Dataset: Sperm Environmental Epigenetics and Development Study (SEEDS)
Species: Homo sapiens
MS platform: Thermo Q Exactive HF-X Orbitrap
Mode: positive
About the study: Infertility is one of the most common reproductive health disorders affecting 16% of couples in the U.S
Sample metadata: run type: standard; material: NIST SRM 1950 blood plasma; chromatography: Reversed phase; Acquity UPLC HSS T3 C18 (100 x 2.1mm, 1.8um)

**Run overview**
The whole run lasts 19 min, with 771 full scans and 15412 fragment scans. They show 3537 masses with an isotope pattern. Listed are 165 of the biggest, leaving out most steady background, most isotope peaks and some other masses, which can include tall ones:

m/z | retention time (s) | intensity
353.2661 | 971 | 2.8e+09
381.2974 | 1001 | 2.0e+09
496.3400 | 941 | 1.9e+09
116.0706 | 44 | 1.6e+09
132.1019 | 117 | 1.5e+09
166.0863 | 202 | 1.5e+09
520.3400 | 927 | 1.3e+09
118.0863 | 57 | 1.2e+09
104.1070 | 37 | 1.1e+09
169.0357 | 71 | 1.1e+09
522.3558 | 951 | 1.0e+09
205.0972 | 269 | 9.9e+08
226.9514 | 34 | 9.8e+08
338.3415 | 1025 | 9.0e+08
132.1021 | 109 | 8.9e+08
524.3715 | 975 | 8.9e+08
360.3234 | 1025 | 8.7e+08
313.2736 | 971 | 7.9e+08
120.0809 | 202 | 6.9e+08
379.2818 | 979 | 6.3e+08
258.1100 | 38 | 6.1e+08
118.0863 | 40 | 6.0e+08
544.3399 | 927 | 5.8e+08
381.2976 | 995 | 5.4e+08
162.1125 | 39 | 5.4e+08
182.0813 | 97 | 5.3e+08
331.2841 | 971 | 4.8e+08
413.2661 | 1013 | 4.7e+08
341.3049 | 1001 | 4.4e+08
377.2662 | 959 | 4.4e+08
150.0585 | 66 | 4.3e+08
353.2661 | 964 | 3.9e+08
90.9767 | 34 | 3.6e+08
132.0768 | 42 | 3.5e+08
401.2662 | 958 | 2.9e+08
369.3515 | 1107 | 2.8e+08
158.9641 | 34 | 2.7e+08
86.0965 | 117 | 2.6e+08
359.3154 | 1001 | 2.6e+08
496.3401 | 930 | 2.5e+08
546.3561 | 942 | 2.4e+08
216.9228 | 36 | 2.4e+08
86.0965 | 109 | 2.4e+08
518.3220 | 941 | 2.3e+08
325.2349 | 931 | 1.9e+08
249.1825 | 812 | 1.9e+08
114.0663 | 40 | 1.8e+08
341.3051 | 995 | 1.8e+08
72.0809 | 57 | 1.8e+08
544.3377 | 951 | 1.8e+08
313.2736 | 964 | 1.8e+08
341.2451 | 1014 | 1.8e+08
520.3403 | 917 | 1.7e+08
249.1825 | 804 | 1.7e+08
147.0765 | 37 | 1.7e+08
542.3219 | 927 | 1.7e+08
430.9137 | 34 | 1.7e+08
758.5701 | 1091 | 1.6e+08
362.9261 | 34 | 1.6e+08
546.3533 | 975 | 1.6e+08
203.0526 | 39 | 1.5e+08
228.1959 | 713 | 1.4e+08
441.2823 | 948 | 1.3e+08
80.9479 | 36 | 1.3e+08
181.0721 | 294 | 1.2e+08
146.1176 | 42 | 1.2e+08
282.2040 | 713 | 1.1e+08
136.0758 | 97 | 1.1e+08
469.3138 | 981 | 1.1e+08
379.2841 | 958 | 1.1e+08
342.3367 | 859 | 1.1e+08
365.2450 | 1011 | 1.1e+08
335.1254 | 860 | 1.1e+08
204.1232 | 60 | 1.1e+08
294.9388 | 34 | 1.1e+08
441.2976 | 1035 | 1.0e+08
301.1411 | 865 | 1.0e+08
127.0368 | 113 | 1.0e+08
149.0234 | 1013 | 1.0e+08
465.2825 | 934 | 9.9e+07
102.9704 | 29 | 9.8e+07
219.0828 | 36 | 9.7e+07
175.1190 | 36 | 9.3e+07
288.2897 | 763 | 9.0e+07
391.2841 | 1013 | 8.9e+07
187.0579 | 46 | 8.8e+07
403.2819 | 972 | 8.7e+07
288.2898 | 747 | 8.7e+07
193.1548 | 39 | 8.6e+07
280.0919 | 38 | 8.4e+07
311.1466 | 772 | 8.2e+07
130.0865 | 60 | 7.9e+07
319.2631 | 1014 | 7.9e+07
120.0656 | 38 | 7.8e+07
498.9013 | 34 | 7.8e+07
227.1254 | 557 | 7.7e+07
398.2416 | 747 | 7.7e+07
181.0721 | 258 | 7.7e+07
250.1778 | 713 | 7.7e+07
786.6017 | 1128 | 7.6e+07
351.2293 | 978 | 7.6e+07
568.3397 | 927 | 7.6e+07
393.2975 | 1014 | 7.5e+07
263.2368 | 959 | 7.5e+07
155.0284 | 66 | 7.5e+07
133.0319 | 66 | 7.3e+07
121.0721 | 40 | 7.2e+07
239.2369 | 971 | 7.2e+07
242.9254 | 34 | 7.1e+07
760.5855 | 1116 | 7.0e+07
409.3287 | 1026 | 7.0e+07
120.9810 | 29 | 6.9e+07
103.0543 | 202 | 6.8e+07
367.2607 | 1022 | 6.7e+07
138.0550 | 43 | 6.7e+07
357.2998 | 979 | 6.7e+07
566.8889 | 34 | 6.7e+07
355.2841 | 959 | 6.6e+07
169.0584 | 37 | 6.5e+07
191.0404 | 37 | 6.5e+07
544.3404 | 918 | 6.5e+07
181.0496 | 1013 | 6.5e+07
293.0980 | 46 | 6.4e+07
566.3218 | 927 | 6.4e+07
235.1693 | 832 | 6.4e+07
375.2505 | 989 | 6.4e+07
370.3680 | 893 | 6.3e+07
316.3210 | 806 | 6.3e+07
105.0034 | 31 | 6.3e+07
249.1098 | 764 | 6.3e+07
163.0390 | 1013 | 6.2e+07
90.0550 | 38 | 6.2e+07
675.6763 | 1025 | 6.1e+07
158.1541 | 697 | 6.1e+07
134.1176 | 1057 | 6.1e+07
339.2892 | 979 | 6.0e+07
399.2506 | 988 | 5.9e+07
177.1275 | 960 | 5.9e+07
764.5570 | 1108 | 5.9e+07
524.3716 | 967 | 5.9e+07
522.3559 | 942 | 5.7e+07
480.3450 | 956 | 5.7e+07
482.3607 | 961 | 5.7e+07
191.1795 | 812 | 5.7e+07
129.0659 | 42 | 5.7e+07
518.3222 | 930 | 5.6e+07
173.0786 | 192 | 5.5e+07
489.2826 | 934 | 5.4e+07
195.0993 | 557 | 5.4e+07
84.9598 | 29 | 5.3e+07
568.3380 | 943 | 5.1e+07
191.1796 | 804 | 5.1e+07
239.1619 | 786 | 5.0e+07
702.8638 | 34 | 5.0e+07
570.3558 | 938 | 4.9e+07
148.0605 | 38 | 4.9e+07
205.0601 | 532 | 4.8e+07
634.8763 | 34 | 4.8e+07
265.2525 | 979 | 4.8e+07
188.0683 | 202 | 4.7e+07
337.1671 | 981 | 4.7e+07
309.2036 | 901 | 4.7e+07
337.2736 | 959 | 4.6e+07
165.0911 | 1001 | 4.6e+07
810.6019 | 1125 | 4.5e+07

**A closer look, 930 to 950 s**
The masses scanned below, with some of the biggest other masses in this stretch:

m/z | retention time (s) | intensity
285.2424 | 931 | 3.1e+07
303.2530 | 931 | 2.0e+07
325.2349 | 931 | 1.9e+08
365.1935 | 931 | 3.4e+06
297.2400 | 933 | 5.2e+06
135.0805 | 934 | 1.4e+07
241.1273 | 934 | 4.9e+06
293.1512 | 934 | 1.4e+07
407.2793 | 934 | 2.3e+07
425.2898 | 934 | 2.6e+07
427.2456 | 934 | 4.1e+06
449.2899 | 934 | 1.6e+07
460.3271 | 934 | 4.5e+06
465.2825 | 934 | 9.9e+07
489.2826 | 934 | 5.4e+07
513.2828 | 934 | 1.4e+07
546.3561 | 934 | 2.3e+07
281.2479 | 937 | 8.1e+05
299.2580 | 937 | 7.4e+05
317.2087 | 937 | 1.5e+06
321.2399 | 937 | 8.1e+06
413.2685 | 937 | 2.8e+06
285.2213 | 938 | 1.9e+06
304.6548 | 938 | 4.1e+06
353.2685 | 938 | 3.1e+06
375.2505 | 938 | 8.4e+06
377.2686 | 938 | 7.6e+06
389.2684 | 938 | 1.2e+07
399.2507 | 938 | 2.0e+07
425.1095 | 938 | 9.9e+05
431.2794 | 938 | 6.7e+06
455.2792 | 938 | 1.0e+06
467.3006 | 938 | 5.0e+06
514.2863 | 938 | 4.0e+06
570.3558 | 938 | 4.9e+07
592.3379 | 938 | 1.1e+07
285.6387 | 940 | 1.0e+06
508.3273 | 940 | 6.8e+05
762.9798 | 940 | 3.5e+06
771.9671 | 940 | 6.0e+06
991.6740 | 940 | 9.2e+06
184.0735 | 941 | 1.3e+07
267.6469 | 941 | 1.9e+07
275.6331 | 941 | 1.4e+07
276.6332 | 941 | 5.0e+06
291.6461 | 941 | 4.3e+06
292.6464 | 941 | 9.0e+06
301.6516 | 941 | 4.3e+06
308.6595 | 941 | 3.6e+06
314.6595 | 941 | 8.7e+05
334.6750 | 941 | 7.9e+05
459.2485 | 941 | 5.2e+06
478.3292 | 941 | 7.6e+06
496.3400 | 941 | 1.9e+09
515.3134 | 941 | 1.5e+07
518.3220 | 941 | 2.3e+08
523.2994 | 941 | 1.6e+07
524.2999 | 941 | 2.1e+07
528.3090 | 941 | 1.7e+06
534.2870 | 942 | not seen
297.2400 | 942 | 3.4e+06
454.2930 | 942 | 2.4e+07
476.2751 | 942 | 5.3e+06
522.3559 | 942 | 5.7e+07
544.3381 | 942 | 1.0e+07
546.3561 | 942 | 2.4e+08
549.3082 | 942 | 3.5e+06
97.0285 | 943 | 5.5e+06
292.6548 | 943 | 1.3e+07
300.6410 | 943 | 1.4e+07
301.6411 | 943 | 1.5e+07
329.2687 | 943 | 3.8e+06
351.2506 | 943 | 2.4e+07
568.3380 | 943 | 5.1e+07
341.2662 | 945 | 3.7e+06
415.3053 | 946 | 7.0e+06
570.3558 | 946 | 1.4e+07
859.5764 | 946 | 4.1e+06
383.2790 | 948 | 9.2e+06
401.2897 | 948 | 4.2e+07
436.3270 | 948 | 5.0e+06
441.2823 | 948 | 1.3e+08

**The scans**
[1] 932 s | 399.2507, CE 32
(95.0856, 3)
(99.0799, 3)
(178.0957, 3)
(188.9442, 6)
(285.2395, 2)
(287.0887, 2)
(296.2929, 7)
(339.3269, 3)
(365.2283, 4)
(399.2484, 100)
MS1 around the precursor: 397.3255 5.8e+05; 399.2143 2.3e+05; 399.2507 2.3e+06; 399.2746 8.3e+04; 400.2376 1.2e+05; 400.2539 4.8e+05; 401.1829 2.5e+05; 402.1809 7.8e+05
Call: By mass alone: 95.0856 C7H11+. No formula scored well. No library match.

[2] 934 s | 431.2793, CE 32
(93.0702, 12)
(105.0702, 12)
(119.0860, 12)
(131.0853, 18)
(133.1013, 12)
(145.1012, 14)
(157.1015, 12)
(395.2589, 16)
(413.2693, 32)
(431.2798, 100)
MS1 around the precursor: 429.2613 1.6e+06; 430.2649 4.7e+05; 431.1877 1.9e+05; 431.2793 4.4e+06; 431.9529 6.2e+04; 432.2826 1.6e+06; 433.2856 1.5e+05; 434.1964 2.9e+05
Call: Level 3: related to the [M+H-H2O]+ ion of Gitoxigenin, CC12CCC(O)CC1CCC1C2CCC2(C)C(C3=CC(=O)OC3)C(O)CC12O, with +C3H6O (+58.0419 Da). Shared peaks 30, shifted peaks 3. That gives C26H39O5+. The scaffold is a hypothesis.
Peak formulas, by exact mass: 93.0702 C7H9+; 105.0702 C8H9+; 119.0860 C9H11+; 131.0853 C10H11+; 133.1013 C10H13+; 145.1012 C11H13+; 157.1015 C12H13+; 395.2589 C26H35O3+ (2 H2O lost); 413.2693 C26H37O4+ (H2O lost); 431.2798 C26H39O5+ (precursor)

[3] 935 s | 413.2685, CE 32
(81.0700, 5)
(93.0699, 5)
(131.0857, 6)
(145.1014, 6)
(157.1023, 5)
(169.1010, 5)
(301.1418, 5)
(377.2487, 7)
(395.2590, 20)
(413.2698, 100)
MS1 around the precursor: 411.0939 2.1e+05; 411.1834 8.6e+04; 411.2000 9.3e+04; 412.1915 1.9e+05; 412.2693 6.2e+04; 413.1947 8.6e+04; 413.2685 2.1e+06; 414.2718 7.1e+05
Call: Composition C26H37O4+; not identified further. Confidence 0.93.
Peak formulas, by exact mass: 81.0700 C6H9+; 93.0699 C7H9+; 131.0857 C10H11+; 145.1014 C11H13+; 157.1023 C12H13+; 169.1010 C13H13+; 377.2487 C26H33O2+ (2 H2O lost); 395.2590 C26H35O3+ (H2O lost); 413.2698 C26H37O4+ (precursor)

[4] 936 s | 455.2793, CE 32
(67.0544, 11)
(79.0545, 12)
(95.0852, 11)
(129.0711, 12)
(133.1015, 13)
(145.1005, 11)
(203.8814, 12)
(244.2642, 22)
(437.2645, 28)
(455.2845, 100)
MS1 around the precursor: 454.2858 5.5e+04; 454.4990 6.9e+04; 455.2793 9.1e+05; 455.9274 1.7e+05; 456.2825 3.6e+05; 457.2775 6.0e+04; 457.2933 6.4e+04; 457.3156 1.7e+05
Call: By mass alone: 133.1015 C10H13+, 95.0852 C7H11+, 79.0545 C6H7+, 67.0544 C5H7+. No formula scored well. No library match.

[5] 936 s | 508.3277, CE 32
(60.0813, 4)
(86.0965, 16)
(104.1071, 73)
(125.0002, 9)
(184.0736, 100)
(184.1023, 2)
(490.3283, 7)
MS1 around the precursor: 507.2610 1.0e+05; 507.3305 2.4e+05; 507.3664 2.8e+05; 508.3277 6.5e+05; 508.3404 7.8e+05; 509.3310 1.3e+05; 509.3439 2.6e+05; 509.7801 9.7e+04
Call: Tentative formulas, best first: C28H46NO7+ 0.75. If C28H46NO7+: assigned product ions: 104.1071 C5H14NO+, 86.0965 C5H12N+. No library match. The spectrum may be mixed.

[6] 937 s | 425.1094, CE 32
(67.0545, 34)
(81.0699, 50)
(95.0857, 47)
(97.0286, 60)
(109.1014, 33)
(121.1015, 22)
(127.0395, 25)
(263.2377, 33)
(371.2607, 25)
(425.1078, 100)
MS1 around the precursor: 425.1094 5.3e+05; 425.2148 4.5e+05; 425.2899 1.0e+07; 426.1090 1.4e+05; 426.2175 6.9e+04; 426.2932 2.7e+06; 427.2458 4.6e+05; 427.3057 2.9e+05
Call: By mass alone: 127.0395 C6H7O3+, 121.1015 C9H13+, 109.1014 C8H13+, 97.0286 C5H5O2+, 95.0857 C7H11+, 81.0699 C6H9+, 67.0545 C5H7+. Tentative formulas, best first: C20H17N4O7+ 0.39; C19H21O11+ 0.23. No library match. The spectrum may be mixed.

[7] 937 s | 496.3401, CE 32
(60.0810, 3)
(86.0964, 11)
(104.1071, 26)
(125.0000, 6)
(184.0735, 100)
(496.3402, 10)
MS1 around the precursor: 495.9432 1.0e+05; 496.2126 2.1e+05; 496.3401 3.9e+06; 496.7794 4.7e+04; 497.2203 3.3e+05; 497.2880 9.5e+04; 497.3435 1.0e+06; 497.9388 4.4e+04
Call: Fragments are those of a lysophosphatidylcholine. Mass fits LPC 16:0, C24H50NO7P, as [M+H]+.
Peak formulas, by exact mass: 86.0964 C5H12N+; 104.1071 C5H14NO+; 125.0000 C2H6O4P+; 184.0735 C5H15NO4P+; 496.3402 C24H51NO7P+ (precursor)

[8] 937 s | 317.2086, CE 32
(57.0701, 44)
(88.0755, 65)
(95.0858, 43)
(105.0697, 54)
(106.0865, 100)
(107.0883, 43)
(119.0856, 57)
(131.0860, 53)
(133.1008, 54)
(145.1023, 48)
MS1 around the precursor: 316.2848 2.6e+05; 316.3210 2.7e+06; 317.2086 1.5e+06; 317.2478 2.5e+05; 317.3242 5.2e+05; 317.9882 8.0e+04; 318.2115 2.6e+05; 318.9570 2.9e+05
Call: By mass alone: 133.1008 C10H13+, 119.0856 C9H11+, 106.0865 C4H12NO2+, 105.0697 C8H9+, 95.0858 C7H11+, 88.0755 C4H10NO+, 57.0701 C4H9+. No formula scored well. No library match.

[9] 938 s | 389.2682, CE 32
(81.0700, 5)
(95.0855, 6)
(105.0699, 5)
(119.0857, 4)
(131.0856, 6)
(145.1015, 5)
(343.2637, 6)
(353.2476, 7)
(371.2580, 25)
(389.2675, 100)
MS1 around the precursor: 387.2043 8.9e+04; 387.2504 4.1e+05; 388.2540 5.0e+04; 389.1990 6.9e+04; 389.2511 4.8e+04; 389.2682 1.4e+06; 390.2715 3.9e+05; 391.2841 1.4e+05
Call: Composition C24H37O4+; not identified further. Confidence 1.00.
Peak formulas, by exact mass: 81.0700 C6H9+; 95.0855 C7H11+; 105.0699 C8H9+; 119.0857 C9H11+; 131.0856 C10H11+; 145.1015 C11H13+; 343.2637 C23H35O2+ (CH2O2 lost); 353.2476 C24H33O2+ (2 H2O lost); 371.2580 C24H35O3+ (H2O lost); 389.2675 C24H37O4+ (precursor)

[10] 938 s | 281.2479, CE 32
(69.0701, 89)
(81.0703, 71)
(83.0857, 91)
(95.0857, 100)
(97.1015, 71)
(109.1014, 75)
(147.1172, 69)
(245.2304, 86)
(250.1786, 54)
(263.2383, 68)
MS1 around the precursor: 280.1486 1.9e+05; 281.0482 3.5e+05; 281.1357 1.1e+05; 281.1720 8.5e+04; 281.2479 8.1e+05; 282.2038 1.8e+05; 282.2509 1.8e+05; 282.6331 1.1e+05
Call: Precursor loses H2O to 263.2383. By mass alone: 109.1014 C8H13+, 97.1015 C7H13+, 95.0857 C7H11+, 83.0857 C6H11+, 81.0703 C6H9+, 69.0701 C5H9+. No formula scored well. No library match.

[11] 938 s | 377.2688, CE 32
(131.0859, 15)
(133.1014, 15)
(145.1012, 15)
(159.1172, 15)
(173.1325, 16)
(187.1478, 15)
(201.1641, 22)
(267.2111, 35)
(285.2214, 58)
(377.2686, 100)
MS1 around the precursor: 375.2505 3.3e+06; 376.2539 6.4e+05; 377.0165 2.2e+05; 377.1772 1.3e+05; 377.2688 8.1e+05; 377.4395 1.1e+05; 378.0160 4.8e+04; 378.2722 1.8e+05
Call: Composition C23H37O4+; not identified further. May be an in-source fragment. Confidence 1.00.
Peak formulas, by exact mass: 131.0859 C10H11+; 133.1014 C10H13+; 145.1012 C11H13+; 159.1172 C12H15+; 173.1325 C13H17+; 187.1478 C14H19+; 201.1641 C15H21+; 267.2111 C20H27+; 285.2214 C20H29O+ (C3H8O3 lost); 377.2686 C23H37O4+ (precursor)

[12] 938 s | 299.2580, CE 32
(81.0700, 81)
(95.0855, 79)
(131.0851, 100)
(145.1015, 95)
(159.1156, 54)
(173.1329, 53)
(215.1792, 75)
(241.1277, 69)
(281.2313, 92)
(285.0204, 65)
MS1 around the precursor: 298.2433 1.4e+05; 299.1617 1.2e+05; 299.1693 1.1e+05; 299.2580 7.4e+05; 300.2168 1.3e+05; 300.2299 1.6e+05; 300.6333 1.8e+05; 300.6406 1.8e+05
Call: By mass alone: 95.0855 C7H11+, 81.0700 C6H9+. No formula scored well. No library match.

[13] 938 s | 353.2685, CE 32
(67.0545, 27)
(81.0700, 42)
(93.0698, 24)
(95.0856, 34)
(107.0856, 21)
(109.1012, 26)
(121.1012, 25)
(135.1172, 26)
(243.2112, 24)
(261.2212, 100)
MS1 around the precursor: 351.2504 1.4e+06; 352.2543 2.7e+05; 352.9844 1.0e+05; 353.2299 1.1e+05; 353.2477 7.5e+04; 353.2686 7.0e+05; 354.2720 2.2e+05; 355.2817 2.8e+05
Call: Tentatively the lipid MG 18:3 (C21H36O4, [M+H]+). Confidence 0.56.
Peak formulas, by exact mass: 67.0545 C5H7+; 81.0700 C6H9+; 93.0698 C7H9+; 95.0856 C7H11+; 107.0856 C8H11+; 109.1012 C8H13+; 121.1012 C9H13+; 135.1172 C10H15+; 243.2112 C18H27+; 261.2212 C18H29O+ (C3H8O3 lost)

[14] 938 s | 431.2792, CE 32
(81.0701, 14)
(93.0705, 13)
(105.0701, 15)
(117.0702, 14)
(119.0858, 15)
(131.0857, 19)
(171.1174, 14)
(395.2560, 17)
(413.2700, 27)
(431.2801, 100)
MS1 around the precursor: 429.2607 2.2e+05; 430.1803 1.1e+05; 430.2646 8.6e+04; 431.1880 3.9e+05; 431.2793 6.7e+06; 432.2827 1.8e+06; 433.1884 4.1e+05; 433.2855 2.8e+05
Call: Tentative composition C26H39O5+. Confidence 0.80.
Peak formulas, by exact mass: 81.0701 C6H9+; 93.0705 C7H9+; 105.0701 C8H9+; 117.0702 C9H9+; 119.0858 C9H11+; 131.0857 C10H11+; 171.1174 C13H15+; 413.2700 C26H37O4+ (H2O lost); 431.2801 C26H39O5+ (precursor)

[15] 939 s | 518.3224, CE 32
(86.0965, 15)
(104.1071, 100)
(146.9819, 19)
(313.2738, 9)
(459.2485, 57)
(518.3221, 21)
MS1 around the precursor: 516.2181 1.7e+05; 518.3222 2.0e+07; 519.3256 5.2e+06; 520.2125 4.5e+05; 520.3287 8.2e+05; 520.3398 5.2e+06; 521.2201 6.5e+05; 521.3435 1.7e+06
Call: Appears at about the same time as scan 7, and together they fit one molecule, C24H50NO7P, as [M+H]+ there and [M+Na]+ here. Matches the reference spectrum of LPC 16:0: C24H50NO7P, ion [M+Na]+.
Peak formulas, by exact mass: 86.0965 C5H12N+; 104.1071 C5H14NO+; 146.9819 C2H5NaO4P+; 313.2738 C19H37O3+; 459.2485 C21H41NaO7P+ (C3H9N lost); 518.3221 C24H50NNaO7P+ (precursor)

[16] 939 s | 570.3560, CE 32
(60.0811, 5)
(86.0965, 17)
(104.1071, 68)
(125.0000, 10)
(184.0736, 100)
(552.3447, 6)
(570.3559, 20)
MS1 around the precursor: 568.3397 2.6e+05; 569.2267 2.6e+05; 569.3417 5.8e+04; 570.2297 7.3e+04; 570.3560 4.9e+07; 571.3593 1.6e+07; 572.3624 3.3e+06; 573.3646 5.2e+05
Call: Lipid: LPC 22:5 (C30H52NO7P, [M+H]+). The chain is known only by its carbons and double bonds.
Peak formulas, by exact mass: 60.0811 C3H10N+; 86.0965 C5H12N+; 104.1071 C5H14NO+; 125.0000 C2H6O4P+; 184.0736 C5H15NO4P+; 552.3447 C30H51NO6P+ (H2O lost); 570.3559 C30H53NO7P+ (precursor)

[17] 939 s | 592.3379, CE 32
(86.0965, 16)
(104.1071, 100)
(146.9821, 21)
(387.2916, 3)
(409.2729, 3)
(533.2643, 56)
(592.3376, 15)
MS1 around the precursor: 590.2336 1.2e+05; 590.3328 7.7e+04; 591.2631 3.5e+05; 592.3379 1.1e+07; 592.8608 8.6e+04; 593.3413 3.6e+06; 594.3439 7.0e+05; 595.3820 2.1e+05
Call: Appears at about the same time as scan 16, and together they fit one molecule, C30H52NO7P, as [M+H]+ there and [M+Na]+ here. Tentatively the lipid LPC 22:5 (C30H52NO7P, [M+Na]+). Confidence 0.57.
Peak formulas, by exact mass: 86.0965 C5H12N+; 104.1071 C5H14NO+; 146.9821 C2H5NaO4P+; 533.2643 C27H43NaO7P+ (C3H9N lost); 592.3376 C30H52NNaO7P+ (precursor)

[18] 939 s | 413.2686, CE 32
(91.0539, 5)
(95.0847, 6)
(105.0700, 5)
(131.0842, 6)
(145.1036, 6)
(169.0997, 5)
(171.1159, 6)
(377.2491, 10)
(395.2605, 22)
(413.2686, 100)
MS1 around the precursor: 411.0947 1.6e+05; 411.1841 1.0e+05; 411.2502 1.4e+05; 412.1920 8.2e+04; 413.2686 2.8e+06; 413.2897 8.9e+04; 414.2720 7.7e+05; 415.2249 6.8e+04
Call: Composition C26H37O4+; not identified further. Confidence 0.96.
Peak formulas, by exact mass: 91.0539 C7H7+; 95.0847 C7H11+; 105.0700 C8H9+; 377.2491 C26H33O2+ (2 H2O lost); 413.2686 C26H37O4+ (precursor)

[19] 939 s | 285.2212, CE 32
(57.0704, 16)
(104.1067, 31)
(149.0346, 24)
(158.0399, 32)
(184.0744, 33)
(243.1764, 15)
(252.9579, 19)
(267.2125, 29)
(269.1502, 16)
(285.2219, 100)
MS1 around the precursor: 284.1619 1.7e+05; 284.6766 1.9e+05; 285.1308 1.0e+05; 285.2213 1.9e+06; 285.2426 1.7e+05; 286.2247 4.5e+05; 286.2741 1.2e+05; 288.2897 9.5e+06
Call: By mass alone: 57.0704 C4H9+. No formula scored well. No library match.

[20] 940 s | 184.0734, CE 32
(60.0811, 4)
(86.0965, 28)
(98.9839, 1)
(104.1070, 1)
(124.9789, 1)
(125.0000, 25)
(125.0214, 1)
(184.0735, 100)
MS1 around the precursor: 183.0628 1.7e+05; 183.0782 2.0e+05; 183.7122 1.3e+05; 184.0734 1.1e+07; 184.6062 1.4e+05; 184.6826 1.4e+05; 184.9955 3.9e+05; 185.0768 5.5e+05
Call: Composition C5H15NO4P+; not identified further. Confidence 1.00.
Peak formulas, by exact mass: 60.0811 C3H10N+; 86.0965 C5H12N+ (H3PO4 lost); 125.0000 C2H6O4P+ (C3H9N lost); 184.0735 C5H15NO4P+ (precursor)

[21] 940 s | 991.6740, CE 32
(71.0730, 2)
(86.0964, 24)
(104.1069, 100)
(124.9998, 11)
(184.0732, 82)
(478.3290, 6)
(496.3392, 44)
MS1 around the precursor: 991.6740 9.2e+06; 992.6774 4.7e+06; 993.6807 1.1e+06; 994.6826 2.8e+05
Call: Composition C48H101N2O14P2+; not identified further. Confidence 0.98. Class: Glycerophospholipids.
Peak formulas, by exact mass: 86.0964 C5H12N+; 104.1069 C5H14NO+; 124.9998 C2H6O4P+; 184.0732 C5H15NO4P+; 478.3290 C24H49NO6P+; 496.3392 C24H51NO7P+

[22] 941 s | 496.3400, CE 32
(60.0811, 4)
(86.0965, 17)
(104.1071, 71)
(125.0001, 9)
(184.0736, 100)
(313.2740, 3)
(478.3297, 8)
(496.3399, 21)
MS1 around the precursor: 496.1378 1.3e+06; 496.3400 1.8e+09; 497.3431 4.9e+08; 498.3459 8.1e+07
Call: Fragments are those of a lysophosphatidylcholine. Mass fits LPC 16:0, C24H50NO7P, as [M+H]+.
Peak formulas, by exact mass: 60.0811 C3H10N+; 86.0965 C5H12N+; 104.1071 C5H14NO+; 125.0001 C2H6O4P+; 184.0736 C5H15NO4P+; 478.3297 C24H49NO6P+ (H2O lost); 496.3399 C24H51NO7P+ (precursor)

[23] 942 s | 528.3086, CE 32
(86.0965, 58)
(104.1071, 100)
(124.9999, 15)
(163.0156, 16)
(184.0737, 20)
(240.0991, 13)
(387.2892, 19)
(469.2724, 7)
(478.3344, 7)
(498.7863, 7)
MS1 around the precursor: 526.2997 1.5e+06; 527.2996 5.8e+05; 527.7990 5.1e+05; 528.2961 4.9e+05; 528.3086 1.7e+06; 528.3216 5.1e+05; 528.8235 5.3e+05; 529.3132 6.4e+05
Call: Tentative composition C27H47NO7P+. Confidence 0.65. The spectrum may be mixed.
Peak formulas, by exact mass: 86.0965 C5H12N+; 104.1071 C5H14NO+; 124.9999 C2H6O4P+; 163.0156 C5H8O4P+; 184.0737 C5H15NO4P+; 240.0991 C8H19NO5P+; 387.2892 C25H39O3+; 469.2724 C25H42O6P+ (C2H5NO lost)

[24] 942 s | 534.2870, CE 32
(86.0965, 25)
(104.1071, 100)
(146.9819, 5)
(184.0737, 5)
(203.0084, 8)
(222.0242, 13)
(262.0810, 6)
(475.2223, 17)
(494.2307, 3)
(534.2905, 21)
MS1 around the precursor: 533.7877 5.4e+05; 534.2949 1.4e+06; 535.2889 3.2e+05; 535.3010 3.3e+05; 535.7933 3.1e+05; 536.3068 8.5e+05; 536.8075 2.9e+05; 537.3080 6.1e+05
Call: By mass alone: 104.1071 C5H14NO+, 86.0965 C5H12N+. No formula scored well. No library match.

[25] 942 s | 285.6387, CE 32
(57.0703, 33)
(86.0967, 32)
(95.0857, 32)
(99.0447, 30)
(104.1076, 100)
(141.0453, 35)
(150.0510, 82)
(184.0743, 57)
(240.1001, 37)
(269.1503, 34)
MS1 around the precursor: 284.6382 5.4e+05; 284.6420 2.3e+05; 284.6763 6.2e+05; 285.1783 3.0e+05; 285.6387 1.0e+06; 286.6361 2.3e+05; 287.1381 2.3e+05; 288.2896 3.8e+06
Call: By mass alone: 57.0703 C4H9+. No formula scored well. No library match.

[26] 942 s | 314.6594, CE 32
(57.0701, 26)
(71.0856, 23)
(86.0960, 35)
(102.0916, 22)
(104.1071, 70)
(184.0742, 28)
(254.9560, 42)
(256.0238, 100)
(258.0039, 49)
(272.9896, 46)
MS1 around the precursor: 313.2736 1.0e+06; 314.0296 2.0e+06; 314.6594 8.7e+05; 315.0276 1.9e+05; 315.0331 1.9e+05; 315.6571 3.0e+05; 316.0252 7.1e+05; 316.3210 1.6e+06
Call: By mass alone: 104.1071 C5H14NO+, 102.0916 C5H12NO+, 86.0960 C5H12N+, 71.0856 C5H11+, 57.0701 C4H9+. No formula scored well. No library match. The spectrum may be mixed.

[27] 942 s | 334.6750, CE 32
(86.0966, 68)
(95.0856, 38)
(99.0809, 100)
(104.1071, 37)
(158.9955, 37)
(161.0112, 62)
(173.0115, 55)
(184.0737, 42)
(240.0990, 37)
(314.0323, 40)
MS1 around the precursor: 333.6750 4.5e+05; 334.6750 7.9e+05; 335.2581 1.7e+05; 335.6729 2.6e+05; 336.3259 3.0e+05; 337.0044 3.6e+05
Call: By mass alone: 104.1071 C5H14NO+, 99.0809 C6H11O+, 95.0856 C7H11+, 86.0966 C5H12N+. No formula scored well. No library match.

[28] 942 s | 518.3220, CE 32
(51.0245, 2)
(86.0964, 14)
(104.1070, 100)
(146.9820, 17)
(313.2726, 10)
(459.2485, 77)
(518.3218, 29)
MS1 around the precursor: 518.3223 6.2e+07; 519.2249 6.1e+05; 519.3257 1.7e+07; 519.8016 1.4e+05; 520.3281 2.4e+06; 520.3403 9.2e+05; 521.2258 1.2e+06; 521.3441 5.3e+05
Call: Elutes with scan 7, and the two masses fit one molecule, C24H50NO7P, as [M+H]+ there and [M+Na]+ here. [M+Na]+ of LPC 16:0, C24H50NO7P; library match, given at the level the spectrum supports.
Peak formulas, by exact mass: 86.0964 C5H12N+; 104.1070 C5H14NO+; 146.9820 C2H5NaO4P+; 459.2485 C21H41NaO7P+ (C3H9N lost); 518.3218 C24H50NNaO7P+ (precursor)

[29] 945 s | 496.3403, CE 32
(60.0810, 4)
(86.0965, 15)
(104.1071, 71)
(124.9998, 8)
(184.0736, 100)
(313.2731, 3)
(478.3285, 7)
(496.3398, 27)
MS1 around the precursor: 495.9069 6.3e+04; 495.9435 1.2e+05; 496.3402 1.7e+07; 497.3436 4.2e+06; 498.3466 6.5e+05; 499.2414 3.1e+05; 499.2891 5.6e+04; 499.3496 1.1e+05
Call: LPC 16:0, C24H50NO7P, [M+H]+; lysophosphatidylcholine by its class-specific fragments.
Peak formulas, by exact mass: 86.0965 C5H12N+; 104.1071 C5H14NO+; 124.9998 C2H6O4P+; 184.0736 C5H15NO4P+; 478.3285 C24H49NO6P+ (H2O lost); 496.3398 C24H51NO7P+ (precursor)

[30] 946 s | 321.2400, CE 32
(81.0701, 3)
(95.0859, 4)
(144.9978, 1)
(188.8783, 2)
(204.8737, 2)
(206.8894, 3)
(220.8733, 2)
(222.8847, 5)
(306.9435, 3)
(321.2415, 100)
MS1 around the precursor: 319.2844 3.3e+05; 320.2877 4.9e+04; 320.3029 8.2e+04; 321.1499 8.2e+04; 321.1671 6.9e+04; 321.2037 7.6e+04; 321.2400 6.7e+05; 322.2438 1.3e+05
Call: Tentative composition C18H34NaO3+. A better scan would help confirm this.

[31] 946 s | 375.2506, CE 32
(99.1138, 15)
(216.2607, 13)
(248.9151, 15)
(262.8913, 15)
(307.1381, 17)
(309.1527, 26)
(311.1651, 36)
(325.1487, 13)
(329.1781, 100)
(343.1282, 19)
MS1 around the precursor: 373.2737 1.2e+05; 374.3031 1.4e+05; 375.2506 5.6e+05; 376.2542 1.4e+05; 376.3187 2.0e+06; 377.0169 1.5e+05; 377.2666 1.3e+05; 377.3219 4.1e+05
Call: Comes out with scan 13, and the two masses fit one molecule, C21H36O4, as [M+H]+ there and [M+Na]+ here. That would make the ion C21H36NaO4+.

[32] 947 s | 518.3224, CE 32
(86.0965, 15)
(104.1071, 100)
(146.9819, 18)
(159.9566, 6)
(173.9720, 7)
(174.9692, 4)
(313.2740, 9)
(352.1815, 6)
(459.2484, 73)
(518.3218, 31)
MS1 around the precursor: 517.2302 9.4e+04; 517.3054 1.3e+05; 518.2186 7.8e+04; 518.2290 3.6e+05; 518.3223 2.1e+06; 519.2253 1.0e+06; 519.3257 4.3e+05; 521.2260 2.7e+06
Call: Comes out with scan 7, and the two masses fit one molecule, C24H50NO7P, as [M+H]+ there and [M+Na]+ here. [M+Na]+ of LPC 16:0, C24H50NO7P; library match, given at the level the spectrum supports.
Peak formulas, by exact mass: 86.0965 C5H12N+; 104.1071 C5H14NO+; 146.9819 C2H5NaO4P+; 313.2740 C19H37O3+; 459.2484 C21H41NaO7P+ (C3H9N lost); 518.3218 C24H50NNaO7P+ (precursor)

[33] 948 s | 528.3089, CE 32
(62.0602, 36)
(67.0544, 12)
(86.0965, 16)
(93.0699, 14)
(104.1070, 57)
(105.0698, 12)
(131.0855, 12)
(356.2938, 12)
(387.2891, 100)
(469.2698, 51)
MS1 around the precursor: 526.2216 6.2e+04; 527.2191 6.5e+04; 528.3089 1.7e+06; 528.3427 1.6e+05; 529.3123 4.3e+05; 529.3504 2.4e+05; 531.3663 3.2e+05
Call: Tentatively the lipid LPE 22:5 (C27H46NO7P, [M+H]+). Confidence 0.62.
Peak formulas, by exact mass: 62.0602 C2H8NO+; 67.0544 C5H7+; 86.0965 C5H12N+; 93.0699 C7H9+; 104.1070 C5H14NO+; 105.0698 C8H9+; 131.0855 C10H11+; 387.2891 C25H39O3+

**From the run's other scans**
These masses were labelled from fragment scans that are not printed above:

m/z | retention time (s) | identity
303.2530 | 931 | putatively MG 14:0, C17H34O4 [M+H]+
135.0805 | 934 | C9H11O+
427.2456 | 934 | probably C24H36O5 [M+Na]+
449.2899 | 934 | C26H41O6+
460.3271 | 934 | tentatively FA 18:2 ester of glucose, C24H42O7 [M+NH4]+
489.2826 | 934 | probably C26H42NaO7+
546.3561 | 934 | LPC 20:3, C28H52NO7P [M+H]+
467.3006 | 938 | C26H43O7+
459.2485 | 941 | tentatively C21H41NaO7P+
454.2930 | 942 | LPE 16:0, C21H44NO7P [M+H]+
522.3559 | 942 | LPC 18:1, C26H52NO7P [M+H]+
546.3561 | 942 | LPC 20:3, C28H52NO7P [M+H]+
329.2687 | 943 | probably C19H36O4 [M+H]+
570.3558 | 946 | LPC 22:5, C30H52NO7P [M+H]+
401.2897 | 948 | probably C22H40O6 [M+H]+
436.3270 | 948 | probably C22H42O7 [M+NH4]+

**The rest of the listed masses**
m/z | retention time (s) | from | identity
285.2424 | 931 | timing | probably [M+H-H2O]+ of the molecule that gives 303.2530 (putatively MG 14:0)
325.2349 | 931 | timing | probably [M+Na]+ of the molecule that gives 303.2530 (putatively MG 14:0)
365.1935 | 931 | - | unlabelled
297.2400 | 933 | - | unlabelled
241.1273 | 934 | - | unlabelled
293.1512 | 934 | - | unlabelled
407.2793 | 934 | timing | probably [M+H-2H2O]+ of the molecule that gives 460.3271 (tentatively FA 18:2 ester of glucose)
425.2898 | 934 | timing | probably [M+H-H2O]+ of the molecule that gives 460.3271 (tentatively FA 18:2 ester of glucose)
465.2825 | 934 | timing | probably [M+Na]+ of the molecule that gives 460.3271 (tentatively FA 18:2 ester of glucose)
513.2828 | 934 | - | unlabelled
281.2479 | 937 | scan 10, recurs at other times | unlabelled (perhaps background, or a peak's tail)
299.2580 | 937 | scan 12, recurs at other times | unlabelled (perhaps background, or a peak's tail)
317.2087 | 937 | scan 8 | unlabelled
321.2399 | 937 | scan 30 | tentatively C18H34NaO3+
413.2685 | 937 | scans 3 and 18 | C26H37O4+
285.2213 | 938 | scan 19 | unlabelled
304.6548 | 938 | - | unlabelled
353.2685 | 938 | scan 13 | tentatively MG 18:3, C21H36O4 [M+H]+
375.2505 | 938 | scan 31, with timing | probably [M+Na]+ of the molecule that gives 353.2685 (tentatively MG 18:3)
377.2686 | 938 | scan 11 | C23H37O4+
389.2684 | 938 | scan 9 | C24H37O4+
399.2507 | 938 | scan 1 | unlabelled
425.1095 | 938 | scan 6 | unlabelled
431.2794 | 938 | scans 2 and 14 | C26H39O5+
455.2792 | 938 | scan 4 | unlabelled
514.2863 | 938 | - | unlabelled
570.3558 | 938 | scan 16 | LPC 22:5, C30H52NO7P [M+H]+
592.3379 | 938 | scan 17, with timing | probably [M+Na]+ of the molecule that gives 570.3558 (LPC 22:5)
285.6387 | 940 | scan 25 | unlabelled
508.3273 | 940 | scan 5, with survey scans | probably an isotope peak of 507.3242
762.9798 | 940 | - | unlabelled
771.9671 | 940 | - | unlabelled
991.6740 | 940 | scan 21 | C48H101N2O14P2+
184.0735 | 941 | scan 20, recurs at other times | C5H15NO4P+ (perhaps background, or a peak's tail)
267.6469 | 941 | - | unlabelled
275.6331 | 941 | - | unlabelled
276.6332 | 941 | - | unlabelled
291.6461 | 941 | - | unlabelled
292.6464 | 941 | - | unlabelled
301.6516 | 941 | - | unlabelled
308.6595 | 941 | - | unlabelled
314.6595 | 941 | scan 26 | unlabelled
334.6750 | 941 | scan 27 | unlabelled
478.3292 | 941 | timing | probably [M+H-H2O]+ of the molecule that gives 496.3400 (LPC 16:0)
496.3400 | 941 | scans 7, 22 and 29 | LPC 16:0, C24H50NO7P [M+H]+
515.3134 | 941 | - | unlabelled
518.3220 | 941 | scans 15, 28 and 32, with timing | probably [M+Na]+ of the molecule that gives 496.3400 (LPC 16:0)
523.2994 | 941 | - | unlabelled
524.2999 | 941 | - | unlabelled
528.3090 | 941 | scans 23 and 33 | tentatively LPE 22:5, C27H46NO7P [M+H]+
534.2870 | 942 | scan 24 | unlabelled
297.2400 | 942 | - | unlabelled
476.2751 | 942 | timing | probably [M+Na]+ of the molecule that gives 454.2930 (LPE 16:0)
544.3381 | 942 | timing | probably [M+Na]+ of the molecule that gives 522.3559 (LPC 18:1)
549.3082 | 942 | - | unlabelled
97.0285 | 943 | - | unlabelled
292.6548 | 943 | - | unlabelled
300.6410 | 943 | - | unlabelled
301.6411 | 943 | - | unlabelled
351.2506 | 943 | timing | probably [M+Na]+ of the molecule that gives 329.2687 (C19H36O4)
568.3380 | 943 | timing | probably [M+Na]+ of the molecule that gives 546.3561 (LPC 20:3)
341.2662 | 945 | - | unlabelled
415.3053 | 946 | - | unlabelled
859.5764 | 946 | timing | probably [2M+Na]+ of the molecule that gives 436.3270 (C22H42O7)
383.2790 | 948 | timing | probably [M+H-H2O]+ of the molecule that gives 401.2897 (C22H40O6)
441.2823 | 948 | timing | probably [M+Na]+ of the molecule that gives 436.3270 (C22H42O7)

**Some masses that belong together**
- At 931 s, 3 masses probably come from one molecule, putatively MG 14:0 (C17H34O4): 303.2530 [M+H]+, 325.2349 [M+Na]+ and 285.2424 [M+H-H2O]+.
- At 934 s, 4 masses probably come from one molecule, tentatively FA 18:2 ester of glucose (C24H42O7): 460.3271 [M+NH4]+, 465.2825 [M+Na]+, 425.2898 [M+H-H2O]+ and 407.2793 [M+H-2H2O]+.
- At 938 s, 2 masses probably come from one molecule, LPC 22:5 (C30H52NO7P): 570.3558 [M+H]+ and 592.3379 [M+Na]+.
- At 938 s, 2 masses probably come from one molecule, tentatively MG 18:3 (C21H36O4): 353.2685 [M+H]+ and 375.2505 [M+Na]+.
- At 941 s, 3 masses probably come from one molecule, LPC 16:0 (C24H50NO7P): 496.3400 [M+H]+, 518.3220 [M+Na]+ and 478.3292 [M+H-H2O]+.
- At 942 s, 2 masses probably come from one molecule, LPC 20:3 (C28H52NO7P): 546.3561 [M+H]+ and 568.3380 [M+Na]+.
- At 942 s, 2 masses probably come from one molecule, LPC 18:1 (C26H52NO7P): 522.3559 [M+H]+ and 544.3381 [M+Na]+.
- At 942 s, 2 masses probably come from one molecule, LPE 16:0 (C21H44NO7P): 454.2930 [M+H]+ and 476.2751 [M+Na]+.
- At 943 s, 2 masses probably come from one molecule, C19H36O4: 329.2687 [M+H]+ and 351.2506 [M+Na]+.
- At 948 s, 2 masses probably come from one molecule, C22H40O6: 401.2897 [M+H]+ and 383.2790 [M+H-H2O]+.
- At 948 s, 3 masses probably come from one molecule, C22H42O7: 436.3270 [M+NH4]+, 441.2823 [M+Na]+ and 859.5764 [2M+Na]+.